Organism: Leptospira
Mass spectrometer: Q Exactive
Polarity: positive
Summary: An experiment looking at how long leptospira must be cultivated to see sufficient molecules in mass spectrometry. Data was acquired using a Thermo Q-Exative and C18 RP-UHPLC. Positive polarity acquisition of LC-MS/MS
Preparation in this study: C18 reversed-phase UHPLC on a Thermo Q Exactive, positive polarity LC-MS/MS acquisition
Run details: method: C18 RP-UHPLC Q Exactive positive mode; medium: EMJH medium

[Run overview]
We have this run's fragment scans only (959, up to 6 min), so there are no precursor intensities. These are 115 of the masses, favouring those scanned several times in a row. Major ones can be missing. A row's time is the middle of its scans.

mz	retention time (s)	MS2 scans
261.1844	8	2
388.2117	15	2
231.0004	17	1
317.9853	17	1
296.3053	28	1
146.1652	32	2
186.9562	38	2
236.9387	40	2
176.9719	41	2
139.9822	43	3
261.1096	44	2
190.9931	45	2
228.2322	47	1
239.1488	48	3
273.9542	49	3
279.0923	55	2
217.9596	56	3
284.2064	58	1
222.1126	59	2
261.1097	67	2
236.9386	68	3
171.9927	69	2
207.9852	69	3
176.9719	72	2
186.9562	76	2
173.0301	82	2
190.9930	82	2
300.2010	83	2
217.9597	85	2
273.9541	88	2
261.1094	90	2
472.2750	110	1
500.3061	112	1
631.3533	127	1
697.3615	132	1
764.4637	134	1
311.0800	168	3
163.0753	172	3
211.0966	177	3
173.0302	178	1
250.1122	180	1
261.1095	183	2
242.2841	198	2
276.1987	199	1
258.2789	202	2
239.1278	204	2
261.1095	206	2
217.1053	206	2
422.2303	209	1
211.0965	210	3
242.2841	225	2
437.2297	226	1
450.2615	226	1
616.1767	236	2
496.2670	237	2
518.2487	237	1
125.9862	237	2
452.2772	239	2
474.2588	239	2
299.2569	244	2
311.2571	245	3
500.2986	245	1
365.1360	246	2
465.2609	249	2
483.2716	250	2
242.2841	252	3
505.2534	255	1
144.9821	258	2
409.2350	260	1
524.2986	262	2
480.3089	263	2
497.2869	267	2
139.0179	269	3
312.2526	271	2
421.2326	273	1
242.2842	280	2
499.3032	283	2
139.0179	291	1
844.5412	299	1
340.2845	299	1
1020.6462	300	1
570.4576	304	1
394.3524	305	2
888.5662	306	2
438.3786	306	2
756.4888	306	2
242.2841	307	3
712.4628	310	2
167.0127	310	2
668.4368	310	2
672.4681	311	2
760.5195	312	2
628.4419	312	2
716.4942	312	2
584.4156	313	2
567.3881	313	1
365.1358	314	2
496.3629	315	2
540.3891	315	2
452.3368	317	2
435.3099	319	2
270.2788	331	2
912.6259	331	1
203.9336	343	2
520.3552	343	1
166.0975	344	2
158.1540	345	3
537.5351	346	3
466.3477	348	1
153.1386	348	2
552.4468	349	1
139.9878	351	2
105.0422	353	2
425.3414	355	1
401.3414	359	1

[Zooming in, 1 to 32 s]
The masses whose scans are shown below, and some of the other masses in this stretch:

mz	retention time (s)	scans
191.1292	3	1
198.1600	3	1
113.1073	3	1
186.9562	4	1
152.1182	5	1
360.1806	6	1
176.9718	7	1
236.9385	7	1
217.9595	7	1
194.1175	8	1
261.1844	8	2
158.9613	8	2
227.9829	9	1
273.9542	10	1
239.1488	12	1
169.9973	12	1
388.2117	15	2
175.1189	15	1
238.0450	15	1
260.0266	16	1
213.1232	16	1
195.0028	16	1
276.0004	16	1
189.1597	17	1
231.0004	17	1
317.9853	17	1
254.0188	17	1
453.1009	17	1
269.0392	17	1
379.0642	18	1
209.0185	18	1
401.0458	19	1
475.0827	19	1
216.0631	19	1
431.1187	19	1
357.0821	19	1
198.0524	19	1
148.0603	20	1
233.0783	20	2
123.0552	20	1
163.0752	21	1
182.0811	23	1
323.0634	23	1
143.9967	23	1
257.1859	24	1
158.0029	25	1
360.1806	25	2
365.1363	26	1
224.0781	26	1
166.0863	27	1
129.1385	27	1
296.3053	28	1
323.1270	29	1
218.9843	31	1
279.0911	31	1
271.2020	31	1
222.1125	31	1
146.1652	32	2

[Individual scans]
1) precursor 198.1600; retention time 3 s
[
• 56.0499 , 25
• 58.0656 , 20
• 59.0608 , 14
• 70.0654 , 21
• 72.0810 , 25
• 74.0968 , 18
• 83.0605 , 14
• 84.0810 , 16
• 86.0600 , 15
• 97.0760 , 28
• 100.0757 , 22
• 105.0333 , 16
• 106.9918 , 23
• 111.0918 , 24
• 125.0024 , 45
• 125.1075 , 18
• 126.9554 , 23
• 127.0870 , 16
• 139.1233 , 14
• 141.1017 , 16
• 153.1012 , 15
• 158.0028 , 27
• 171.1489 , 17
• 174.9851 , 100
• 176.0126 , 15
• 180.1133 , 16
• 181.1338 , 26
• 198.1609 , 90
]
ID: Ion formula probably C10H20N3O+. The call may need more than this one scan.
Fragment ions:
  198.1609 C10H20N3O+ precursor
  181.1338 C10H17N2O+
  171.1489 C9H19N2O+
  153.1012 C8H13N2O+
  141.1017 C7H13N2O+
  139.1233 C8H15N2+
  127.0870 C6H11N2O+
  125.1075 C7H13N2+
  111.0918 C6H11N2+
  105.0333 C7H5O+
  100.0757 C5H10NO+
  97.0760 C5H9N2+
  86.0600 C4H8NO+
  84.0810 C5H10N+
  83.0605 C4H7N2+
  74.0968 C4H12N+
  72.0810 C4H10N+
  70.0654 C4H8N+
  59.0608 C2H7N2+
  58.0656 C3H8N+
  56.0499 C3H6N+

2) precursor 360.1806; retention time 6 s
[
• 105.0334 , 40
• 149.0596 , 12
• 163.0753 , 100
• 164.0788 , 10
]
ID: Tentatively Di(propylene glycol) dibenzoate, CC(COCC(C)OC(=O)c1ccccc1)OC(=O)c1ccccc1 (C20H22O5, [M+NH4]+).
Possible structures for C20H22O5 [M+NH4]+ (probability):
  Di(propylene glycol) dibenzoate, CC(COCC(C)OC(=O)c1ccccc1)OC(=O)c1ccccc1 62%
  2-(2-benzoyloxypropoxy)propyl benzoate, CC(COC(=O)c1ccccc1)OCC(C)OC(=O)c1ccccc1 14%
  2-(1-benzoyloxypropan-2-yloxy)propyl benzoate, CC(COC(=O)c1ccccc1)OC(C)COC(=O)c1ccccc1 6%
  3-(3-benzoyloxypropoxy)propyl benzoate, O=C(OCCCOCCCOC(=O)c1ccccc1)c1ccccc1 4%
  not listed 14%
Fragment ions:
  163.0753 C10H11O2+
  149.0596 C9H9O2+
  105.0334 C7H5O+

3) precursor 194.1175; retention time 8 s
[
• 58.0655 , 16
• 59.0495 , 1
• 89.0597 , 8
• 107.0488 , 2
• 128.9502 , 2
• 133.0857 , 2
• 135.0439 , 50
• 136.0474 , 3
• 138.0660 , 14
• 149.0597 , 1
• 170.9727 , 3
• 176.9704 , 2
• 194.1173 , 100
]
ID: Tentatively (4-carboxyphenyl)methyl-trimethylazanium, C[N+](C)(C)Cc1ccc(C(=O)O)cc1 (C11H16NO2, [M]+).
Possible structures for C11H16NO2 [M]+ (probability):
  (4-carboxyphenyl)methyl-trimethylazanium, C[N+](C)(C)Cc1ccc(C(=O)O)cc1 54%
  (3-carboxyphenyl)methyl-trimethylazanium, C[N+](C)(C)Cc1cccc(C(=O)O)c1 6%
  not listed 40%
Fragment ions:
  194.1173 C11H16NO2+ precursor
  135.0439 C8H7O2+
  58.0655 C3H8N+

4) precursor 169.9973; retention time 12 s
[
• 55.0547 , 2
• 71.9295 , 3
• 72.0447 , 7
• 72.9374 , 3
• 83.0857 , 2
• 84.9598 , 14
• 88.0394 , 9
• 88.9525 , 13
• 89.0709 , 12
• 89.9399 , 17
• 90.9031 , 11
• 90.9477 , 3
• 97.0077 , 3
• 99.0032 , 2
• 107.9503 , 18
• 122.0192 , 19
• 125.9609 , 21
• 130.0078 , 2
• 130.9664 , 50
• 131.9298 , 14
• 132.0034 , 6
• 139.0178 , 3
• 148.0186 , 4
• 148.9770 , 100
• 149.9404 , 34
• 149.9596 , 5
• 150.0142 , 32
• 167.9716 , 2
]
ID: Reads as inorganic or metal-containing ion.

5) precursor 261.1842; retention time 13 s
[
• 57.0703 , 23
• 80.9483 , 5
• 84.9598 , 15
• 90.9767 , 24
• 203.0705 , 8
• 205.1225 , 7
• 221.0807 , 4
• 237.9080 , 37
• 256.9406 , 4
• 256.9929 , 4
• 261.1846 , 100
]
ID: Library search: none. No confident formula. Mass differences fit C4H8 to 205.1225. Fragments with one fitting formula: 57.0703 C4H9+.

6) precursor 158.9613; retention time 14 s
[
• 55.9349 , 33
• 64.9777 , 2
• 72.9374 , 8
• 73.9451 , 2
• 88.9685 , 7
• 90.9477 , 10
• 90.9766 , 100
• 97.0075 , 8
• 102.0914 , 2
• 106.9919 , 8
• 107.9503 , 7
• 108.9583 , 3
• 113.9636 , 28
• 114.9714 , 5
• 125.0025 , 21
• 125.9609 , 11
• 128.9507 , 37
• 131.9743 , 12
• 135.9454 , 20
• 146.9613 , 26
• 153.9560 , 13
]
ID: Reads as inorganic or metal-containing ion. A better scan would help confirm this.

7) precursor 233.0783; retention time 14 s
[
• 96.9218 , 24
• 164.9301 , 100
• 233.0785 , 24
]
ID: The ion is C11H14NaO4+. This ion alone may not settle the call. Much of the strong signal is not assigned to this ion.

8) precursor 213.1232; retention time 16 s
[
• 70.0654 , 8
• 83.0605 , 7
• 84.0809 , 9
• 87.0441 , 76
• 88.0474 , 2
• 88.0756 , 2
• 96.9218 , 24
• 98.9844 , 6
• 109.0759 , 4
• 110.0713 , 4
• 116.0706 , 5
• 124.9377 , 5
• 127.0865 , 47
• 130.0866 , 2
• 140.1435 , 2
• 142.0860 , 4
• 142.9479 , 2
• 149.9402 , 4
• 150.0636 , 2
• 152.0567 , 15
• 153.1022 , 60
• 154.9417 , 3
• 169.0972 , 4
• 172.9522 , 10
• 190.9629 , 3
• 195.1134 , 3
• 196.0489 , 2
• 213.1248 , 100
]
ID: C10H17N2O3+; most likely C10H16N2O3 as [M+H]+. No structure assigned.
Fragment ions:
  213.1248 C10H17N2O3+ precursor
  169.0972 C8H13N2O2+
  153.1022 C8H13N2O+
  142.0860 C7H12NO2+
  127.0865 C6H11N2O+
  116.0706 C5H10NO2+
  109.0759 C6H9N2+
  87.0441 C4H7O2+
  84.0809 C5H10N+
  83.0605 C4H7N2+
  70.0654 C4H8N+

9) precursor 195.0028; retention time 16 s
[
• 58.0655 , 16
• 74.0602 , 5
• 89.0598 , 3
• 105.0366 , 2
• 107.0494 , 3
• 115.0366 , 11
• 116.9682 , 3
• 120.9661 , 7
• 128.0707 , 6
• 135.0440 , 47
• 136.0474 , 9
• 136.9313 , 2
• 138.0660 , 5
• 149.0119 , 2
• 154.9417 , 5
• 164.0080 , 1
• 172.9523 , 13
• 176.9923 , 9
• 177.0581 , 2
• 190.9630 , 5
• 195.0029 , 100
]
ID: The ion is C3H9NaO6P+. Possibly formed in the source.

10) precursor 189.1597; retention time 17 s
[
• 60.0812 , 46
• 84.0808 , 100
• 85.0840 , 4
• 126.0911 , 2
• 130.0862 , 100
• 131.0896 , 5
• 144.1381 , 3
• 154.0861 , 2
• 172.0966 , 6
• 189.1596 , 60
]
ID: Level 2: Nepsilon,nepsilon,nepsilon-trimethyllysine | C9H20N2O2 | [M+H]+ | C[N+](C)(C)CCCCC(N)C(=O)[O-].
Fragment ions:
  189.1596 C9H21N2O2+ precursor
  144.1381 C8H18NO+
  130.0862 C6H12NO2+
  84.0808 C5H10N+
  60.0812 C3H10N+ protonated trimethylamine

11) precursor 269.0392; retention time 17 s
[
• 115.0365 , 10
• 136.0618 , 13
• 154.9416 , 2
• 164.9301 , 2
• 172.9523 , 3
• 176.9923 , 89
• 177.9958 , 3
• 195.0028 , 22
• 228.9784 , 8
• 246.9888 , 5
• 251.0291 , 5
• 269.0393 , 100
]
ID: Tentatively glycero-3-phospho-(1'-glycerol), O=P(O)(OCC(O)CO)OCC(O)CO (C6H15O8P, [M+Na]+).
Possible structures for C6H15O8P [M+Na]+ (probability):
  glycero-3-phospho-(1'-glycerol), O=P(O)(OCC(O)CO)OCC(O)CO 50%
  bis(1,3-dihydroxypropan-2-yl) hydrogen phosphate, O=P(O)(OC(CO)CO)OC(CO)CO 7%
  O=P(O)(OCC(O)CO)OC(CO)CO 4%
  not listed 39%
Fragment ions:
  269.0393 C6H15NaO8P+ precursor
  251.0291 C6H13NaO7P+
  195.0028 C3H9NaO6P+
  176.9923 C3H7NaO5P+
  115.0365 C3H8NaO3+

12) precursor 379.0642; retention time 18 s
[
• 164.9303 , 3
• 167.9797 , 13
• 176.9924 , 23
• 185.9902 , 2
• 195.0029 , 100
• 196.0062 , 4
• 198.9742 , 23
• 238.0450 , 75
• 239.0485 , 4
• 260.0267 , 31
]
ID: Ion formula probably C13H21N2O5P2S+.
Fragment ions:
  260.0267 C6H16NO4P2S+
  198.9742 C4H9O3P2S+

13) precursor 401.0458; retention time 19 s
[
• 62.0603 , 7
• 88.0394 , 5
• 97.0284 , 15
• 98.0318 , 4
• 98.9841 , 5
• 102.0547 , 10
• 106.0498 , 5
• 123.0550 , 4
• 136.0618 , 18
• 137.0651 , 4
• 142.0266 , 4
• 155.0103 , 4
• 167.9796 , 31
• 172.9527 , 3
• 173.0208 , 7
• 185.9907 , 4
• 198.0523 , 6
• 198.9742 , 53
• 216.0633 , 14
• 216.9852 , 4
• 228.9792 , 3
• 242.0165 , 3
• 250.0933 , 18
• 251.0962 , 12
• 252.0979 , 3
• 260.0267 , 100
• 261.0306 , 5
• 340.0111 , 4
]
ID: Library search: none. No confident formula. Mass differences fit C2H8NO4P to 260.0267. Fragments with one fitting formula: 136.0618 C5H6N5+, 106.0498 C3H8NO3+, 102.0547 C4H8NO2+, 97.0284 C5H5O2+, 88.0394 C3H6NO2+, 62.0603 C2H8NO+.

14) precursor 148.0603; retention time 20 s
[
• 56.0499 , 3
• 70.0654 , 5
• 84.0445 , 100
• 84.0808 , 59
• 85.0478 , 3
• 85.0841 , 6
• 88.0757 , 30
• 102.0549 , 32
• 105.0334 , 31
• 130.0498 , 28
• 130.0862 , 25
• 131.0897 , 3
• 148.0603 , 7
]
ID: Formula C5H9NO4, ion [M+H]+. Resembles glutamic acid (NC(CCC(=O)O)C(=O)O) but not peak for peak; possibly an isomer.
Fragment ions:
  148.0603 C5H10NO4+ precursor
  130.0498 C5H8NO3+
  102.0549 C4H8NO2+
  84.0445 C4H6NO+
  56.0499 C3H6N+

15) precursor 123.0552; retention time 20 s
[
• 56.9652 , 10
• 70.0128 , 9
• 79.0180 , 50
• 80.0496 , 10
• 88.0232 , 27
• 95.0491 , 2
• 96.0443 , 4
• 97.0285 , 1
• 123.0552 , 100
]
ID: C6H7N2O+; most likely C6H6N2O as [M+H]+. No structure assigned. Likely class: Pyridines and derivatives.
Possible structures for C6H6N2O [M+H]+ (probability):
  Nicotinamide, NC(=O)c1cccnc1 42%
  not listed 58%
Fragment ions:
  123.0552 C6H7N2O+ precursor
  96.0443 C5H6NO+
  80.0496 C5H6N+
  79.0180 C5H3O+

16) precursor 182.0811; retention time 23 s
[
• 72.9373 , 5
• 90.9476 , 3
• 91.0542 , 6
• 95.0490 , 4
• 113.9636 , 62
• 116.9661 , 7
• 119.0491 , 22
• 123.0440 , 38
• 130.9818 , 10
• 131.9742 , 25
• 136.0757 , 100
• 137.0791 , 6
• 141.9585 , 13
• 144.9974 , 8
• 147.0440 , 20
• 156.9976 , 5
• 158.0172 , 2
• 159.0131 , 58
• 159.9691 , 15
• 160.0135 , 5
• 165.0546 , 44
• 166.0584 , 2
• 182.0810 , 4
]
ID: [M+H]+ of C9H11NO3: Tyrosine, NC(Cc1ccc(O)cc1)C(=O)O.
Possible structures for C9H11NO3 [M+H]+ (probability):
  Tyrosine, NC(Cc1ccc(O)cc1)C(=O)O 92%
  not listed 8%
Fragment ions:
  182.0810 C9H12NO3+ precursor
  165.0546 C9H9O3+
  147.0440 C9H7O2+
  136.0757 C8H10NO+ tyrosine immonium
  123.0440 C7H7O2+
  119.0491 C8H7O+
  91.0542 C7H7+ benzyl/tropylium

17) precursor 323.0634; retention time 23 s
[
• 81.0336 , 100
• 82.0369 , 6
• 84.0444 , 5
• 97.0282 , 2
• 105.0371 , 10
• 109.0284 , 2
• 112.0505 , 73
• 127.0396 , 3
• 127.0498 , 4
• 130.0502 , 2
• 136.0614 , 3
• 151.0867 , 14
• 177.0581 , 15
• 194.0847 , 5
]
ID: Tentatively Thymidine 5'-monophosphate, Cc1cn(C2CC(O)C(COP(=O)(O)O)O2)c(=O)nc1O (C10H15N2O8P, [M+H]+). Likely class: Pyrimidine nucleotides.
Possible structures for C10H15N2O8P [M+H]+ (probability):
  Thymidine 5'-monophosphate, Cc1cn(C2CC(O)C(COP(=O)(O)O)O2)c(=O)nc1O 58%
  Cc1cn(C2CC(OP(=O)(O)O)C(CO)O2)c(=O)[nH]c1=O 13%
  COc1ccn(C2CC(O)C(COP(=O)(O)O)O2)c(=O)n1 4%
  not listed 25%
Fragment ions:
  151.0867 C8H11N2O+
  127.0498 C5H7N2O2+
  84.0444 C4H6NO+
  81.0336 C5H5O+

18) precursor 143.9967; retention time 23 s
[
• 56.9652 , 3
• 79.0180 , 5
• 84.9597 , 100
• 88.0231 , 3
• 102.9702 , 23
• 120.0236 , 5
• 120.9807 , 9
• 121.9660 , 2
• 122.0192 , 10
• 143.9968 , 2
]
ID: Reads as inorganic or metal-containing ion.

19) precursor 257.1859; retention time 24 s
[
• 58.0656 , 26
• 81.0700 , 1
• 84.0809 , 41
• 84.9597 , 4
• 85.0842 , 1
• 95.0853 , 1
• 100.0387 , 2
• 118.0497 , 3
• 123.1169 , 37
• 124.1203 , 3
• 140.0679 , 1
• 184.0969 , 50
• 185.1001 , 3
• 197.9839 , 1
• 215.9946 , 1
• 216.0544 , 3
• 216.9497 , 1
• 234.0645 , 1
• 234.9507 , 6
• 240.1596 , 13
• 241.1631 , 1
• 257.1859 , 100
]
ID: [M+H]+ of C13H24N2O3, probably CC1(C)CC(NC(=O)CCC(=O)O)CC(C)(C)N1.
Possible structures for C13H24N2O3 [M+H]+ (probability):
  CC1(C)CC(NC(=O)CCC(=O)O)CC(C)(C)N1 71%
  not listed 29%
Fragment ions:
  257.1859 C13H25N2O3+ precursor
  240.1596 C13H22NO3+
  184.0969 C9H14NO3+
  123.1169 C9H15+
  118.0497 C4H8NO3+
  100.0387 C4H6NO2+
  84.0809 C5H10N+ tetrahydropyridinium (piperidine type)
  58.0656 C3H8N+

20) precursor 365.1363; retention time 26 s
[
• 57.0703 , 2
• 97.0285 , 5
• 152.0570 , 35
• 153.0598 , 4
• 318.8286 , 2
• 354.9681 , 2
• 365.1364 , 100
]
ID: Ion formula probably C20H22NaO5+. This ion alone may not settle the call.

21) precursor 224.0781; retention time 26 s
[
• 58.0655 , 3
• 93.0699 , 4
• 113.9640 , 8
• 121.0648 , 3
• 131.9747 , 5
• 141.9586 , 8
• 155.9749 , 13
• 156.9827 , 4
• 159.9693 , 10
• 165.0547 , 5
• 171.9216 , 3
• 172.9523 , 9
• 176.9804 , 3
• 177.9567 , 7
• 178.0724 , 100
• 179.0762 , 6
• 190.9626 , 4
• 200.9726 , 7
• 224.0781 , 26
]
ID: C8H10N5O3+; most likely C8H9N5O3 as [M+H]+. No structure assigned.
Possible structures for C8H9N5O3 [M+H]+ (probability):
  2-[(6-oxo-1,7-dihydropurin-2-yl)amino]propanoic acid, CC(Nc1nc2nc[nH]c2c(=O)[nH]1)C(=O)O 48%
  2-[(1-hydroxy-2-oxopropyl)amino]-1,7-dihydropurin-6-one, CC(=O)C(O)Nc1nc2nc[nH]c2c(=O)[nH]1 5%
  not listed 47%
Fragment ions:
  224.0781 C8H10N5O3+ precursor
  178.0724 C7H8N5O+

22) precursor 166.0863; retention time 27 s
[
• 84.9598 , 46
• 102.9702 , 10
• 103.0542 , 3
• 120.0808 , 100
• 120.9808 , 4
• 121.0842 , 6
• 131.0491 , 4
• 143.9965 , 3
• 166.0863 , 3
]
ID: [M+H]+ of C9H11NO2, probably Phenylalanine, NC(Cc1ccccc1)C(=O)O.
Possible structures for C9H11NO2 [M+H]+ (probability):
  Phenylalanine, NC(Cc1ccccc1)C(=O)O 83%
  not listed 17%
Fragment ions:
  166.0863 C9H12NO2+ precursor
  120.0808 C8H10N+ phenylalanine immonium

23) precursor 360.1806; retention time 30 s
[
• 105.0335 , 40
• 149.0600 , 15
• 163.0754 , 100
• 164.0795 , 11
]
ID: Tentatively Di(propylene glycol) dibenzoate, CC(COCC(C)OC(=O)c1ccccc1)OC(=O)c1ccccc1 (C20H22O5, [M+NH4]+). Likely class: Benzene and substituted derivatives.
Possible structures for C20H22O5 [M+NH4]+ (probability):
  Di(propylene glycol) dibenzoate, CC(COCC(C)OC(=O)c1ccccc1)OC(=O)c1ccccc1 62%
  2-(2-benzoyloxypropoxy)propyl benzoate, CC(COC(=O)c1ccccc1)OCC(C)OC(=O)c1ccccc1 14%
  2-(1-benzoyloxypropan-2-yloxy)propyl benzoate, CC(COC(=O)c1ccccc1)OC(C)COC(=O)c1ccccc1 6%
  3-(3-benzoyloxypropoxy)propyl benzoate, O=C(OCCCOCCCOC(=O)c1ccccc1)c1ccccc1 4%
  not listed 14%
Fragment ions:
  163.0754 C10H11O2+
  149.0600 C9H9O2+
  105.0335 C7H5O+

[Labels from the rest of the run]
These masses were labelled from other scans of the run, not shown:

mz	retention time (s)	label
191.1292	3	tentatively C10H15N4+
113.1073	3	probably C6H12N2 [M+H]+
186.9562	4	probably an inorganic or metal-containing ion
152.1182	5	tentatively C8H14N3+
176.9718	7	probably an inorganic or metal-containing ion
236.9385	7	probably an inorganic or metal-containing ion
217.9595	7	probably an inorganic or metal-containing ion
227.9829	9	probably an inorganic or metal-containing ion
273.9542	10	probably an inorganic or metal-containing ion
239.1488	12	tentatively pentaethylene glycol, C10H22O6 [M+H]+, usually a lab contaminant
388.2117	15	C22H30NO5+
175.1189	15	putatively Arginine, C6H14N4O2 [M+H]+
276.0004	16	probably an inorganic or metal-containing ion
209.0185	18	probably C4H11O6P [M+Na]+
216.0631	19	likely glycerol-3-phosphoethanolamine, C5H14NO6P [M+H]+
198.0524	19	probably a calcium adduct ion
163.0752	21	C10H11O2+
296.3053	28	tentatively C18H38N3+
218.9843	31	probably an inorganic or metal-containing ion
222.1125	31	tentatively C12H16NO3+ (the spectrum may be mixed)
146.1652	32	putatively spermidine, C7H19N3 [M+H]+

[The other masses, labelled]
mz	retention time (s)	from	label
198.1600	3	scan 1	tentatively C10H20N3O+
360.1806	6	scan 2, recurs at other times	tentatively Di(propylene glycol) dibenzoate, C20H22O5 [M+NH4]+, usually a lab contaminant (perhaps background, or a peak's tail)
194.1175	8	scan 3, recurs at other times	tentatively (4-carboxyphenyl)methyl-trimethylazanium, C11H16NO2 [M]+, usually a lab contaminant (perhaps background, or a peak's tail)
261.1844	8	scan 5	no label
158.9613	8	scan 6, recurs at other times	probably an inorganic or metal-containing ion (perhaps background, or a peak's tail)
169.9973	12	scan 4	probably an inorganic or metal-containing ion
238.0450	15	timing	probably [M+Na]+ of the molecule that gives 216.0631 (likely glycerol-3-phosphoethanolamine)
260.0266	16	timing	probably [M+2Na-H]+ of the molecule that gives 216.0631 (likely glycerol-3-phosphoethanolamine)
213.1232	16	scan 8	probably C10H16N2O3 [M+H]+
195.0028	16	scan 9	probably C3H9NaO6P+
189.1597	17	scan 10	putatively Nepsilon,nepsilon,nepsilon-trimethyllysine, C9H20N2O2 [M+H]+
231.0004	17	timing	probably [M+2Na-H]+ of the molecule that gives 209.0185 (C4H11O6P)
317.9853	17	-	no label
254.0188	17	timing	probably [M+K]+ of the molecule that gives 216.0631 (likely glycerol-3-phosphoethanolamine)
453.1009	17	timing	probably [2M+Na]+ of the molecule that gives 216.0631 (likely glycerol-3-phosphoethanolamine)
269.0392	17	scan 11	tentatively glycero-3-phospho-(1'-glycerol), C6H15O8P [M+Na]+
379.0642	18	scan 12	tentatively C13H21N2O5P2S+
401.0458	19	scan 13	no label
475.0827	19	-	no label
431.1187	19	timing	probably [2M+H]+ of the molecule that gives 216.0631 (likely glycerol-3-phosphoethanolamine)
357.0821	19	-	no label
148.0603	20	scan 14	tentatively glutamic acid or an isomer, C5H9NO4 [M+H]+
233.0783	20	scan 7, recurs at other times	probably C11H14NaO4+ (the spectrum may be mixed) (perhaps background, or a peak's tail)
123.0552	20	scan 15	probably C6H6N2O [M+H]+
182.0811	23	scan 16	Tyrosine, C9H11NO3 [M+H]+
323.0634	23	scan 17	tentatively Thymidine 5'-monophosphate, C10H15N2O8P [M+H]+
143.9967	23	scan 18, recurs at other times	probably an inorganic or metal-containing ion (perhaps background, or a peak's tail)
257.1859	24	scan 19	likely CC1(C)CC(NC(=O)CCC(=O)O)CC(C)(C)N1, C13H24N2O3 [M+H]+, usually a lab contaminant
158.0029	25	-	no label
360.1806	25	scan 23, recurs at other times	tentatively Di(propylene glycol) dibenzoate, C20H22O5 [M+NH4]+, usually a lab contaminant (perhaps background, or a peak's tail)
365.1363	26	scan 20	tentatively C20H22NaO5+
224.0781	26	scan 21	probably C8H9N5O3 [M+H]+
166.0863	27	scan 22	likely Phenylalanine, C9H11NO2 [M+H]+
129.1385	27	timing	probably [M+H-NH3]+ of the molecule that gives 146.1652 (putatively spermidine)
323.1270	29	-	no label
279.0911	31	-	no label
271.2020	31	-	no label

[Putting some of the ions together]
- At 18 s, 2 masses probably come from one molecule, C4H11O6P: 209.0185 [M+Na]+ and 231.0004 [M+2Na-H]+.
- At 19 s, 6 masses probably come from one molecule, likely glycerol-3-phosphoethanolamine (C5H14NO6P): 216.0631 [M+H]+, 238.0450 [M+Na]+, 254.0188 [M+K]+, 260.0266 [M+2Na-H]+, 431.1187 [2M+H]+ and 453.1009 [2M+Na]+.
- At 32 s, 2 masses probably come from one molecule, putatively spermidine (C7H19N3): 146.1652 [M+H]+ and 129.1385 [M+H-NH3]+.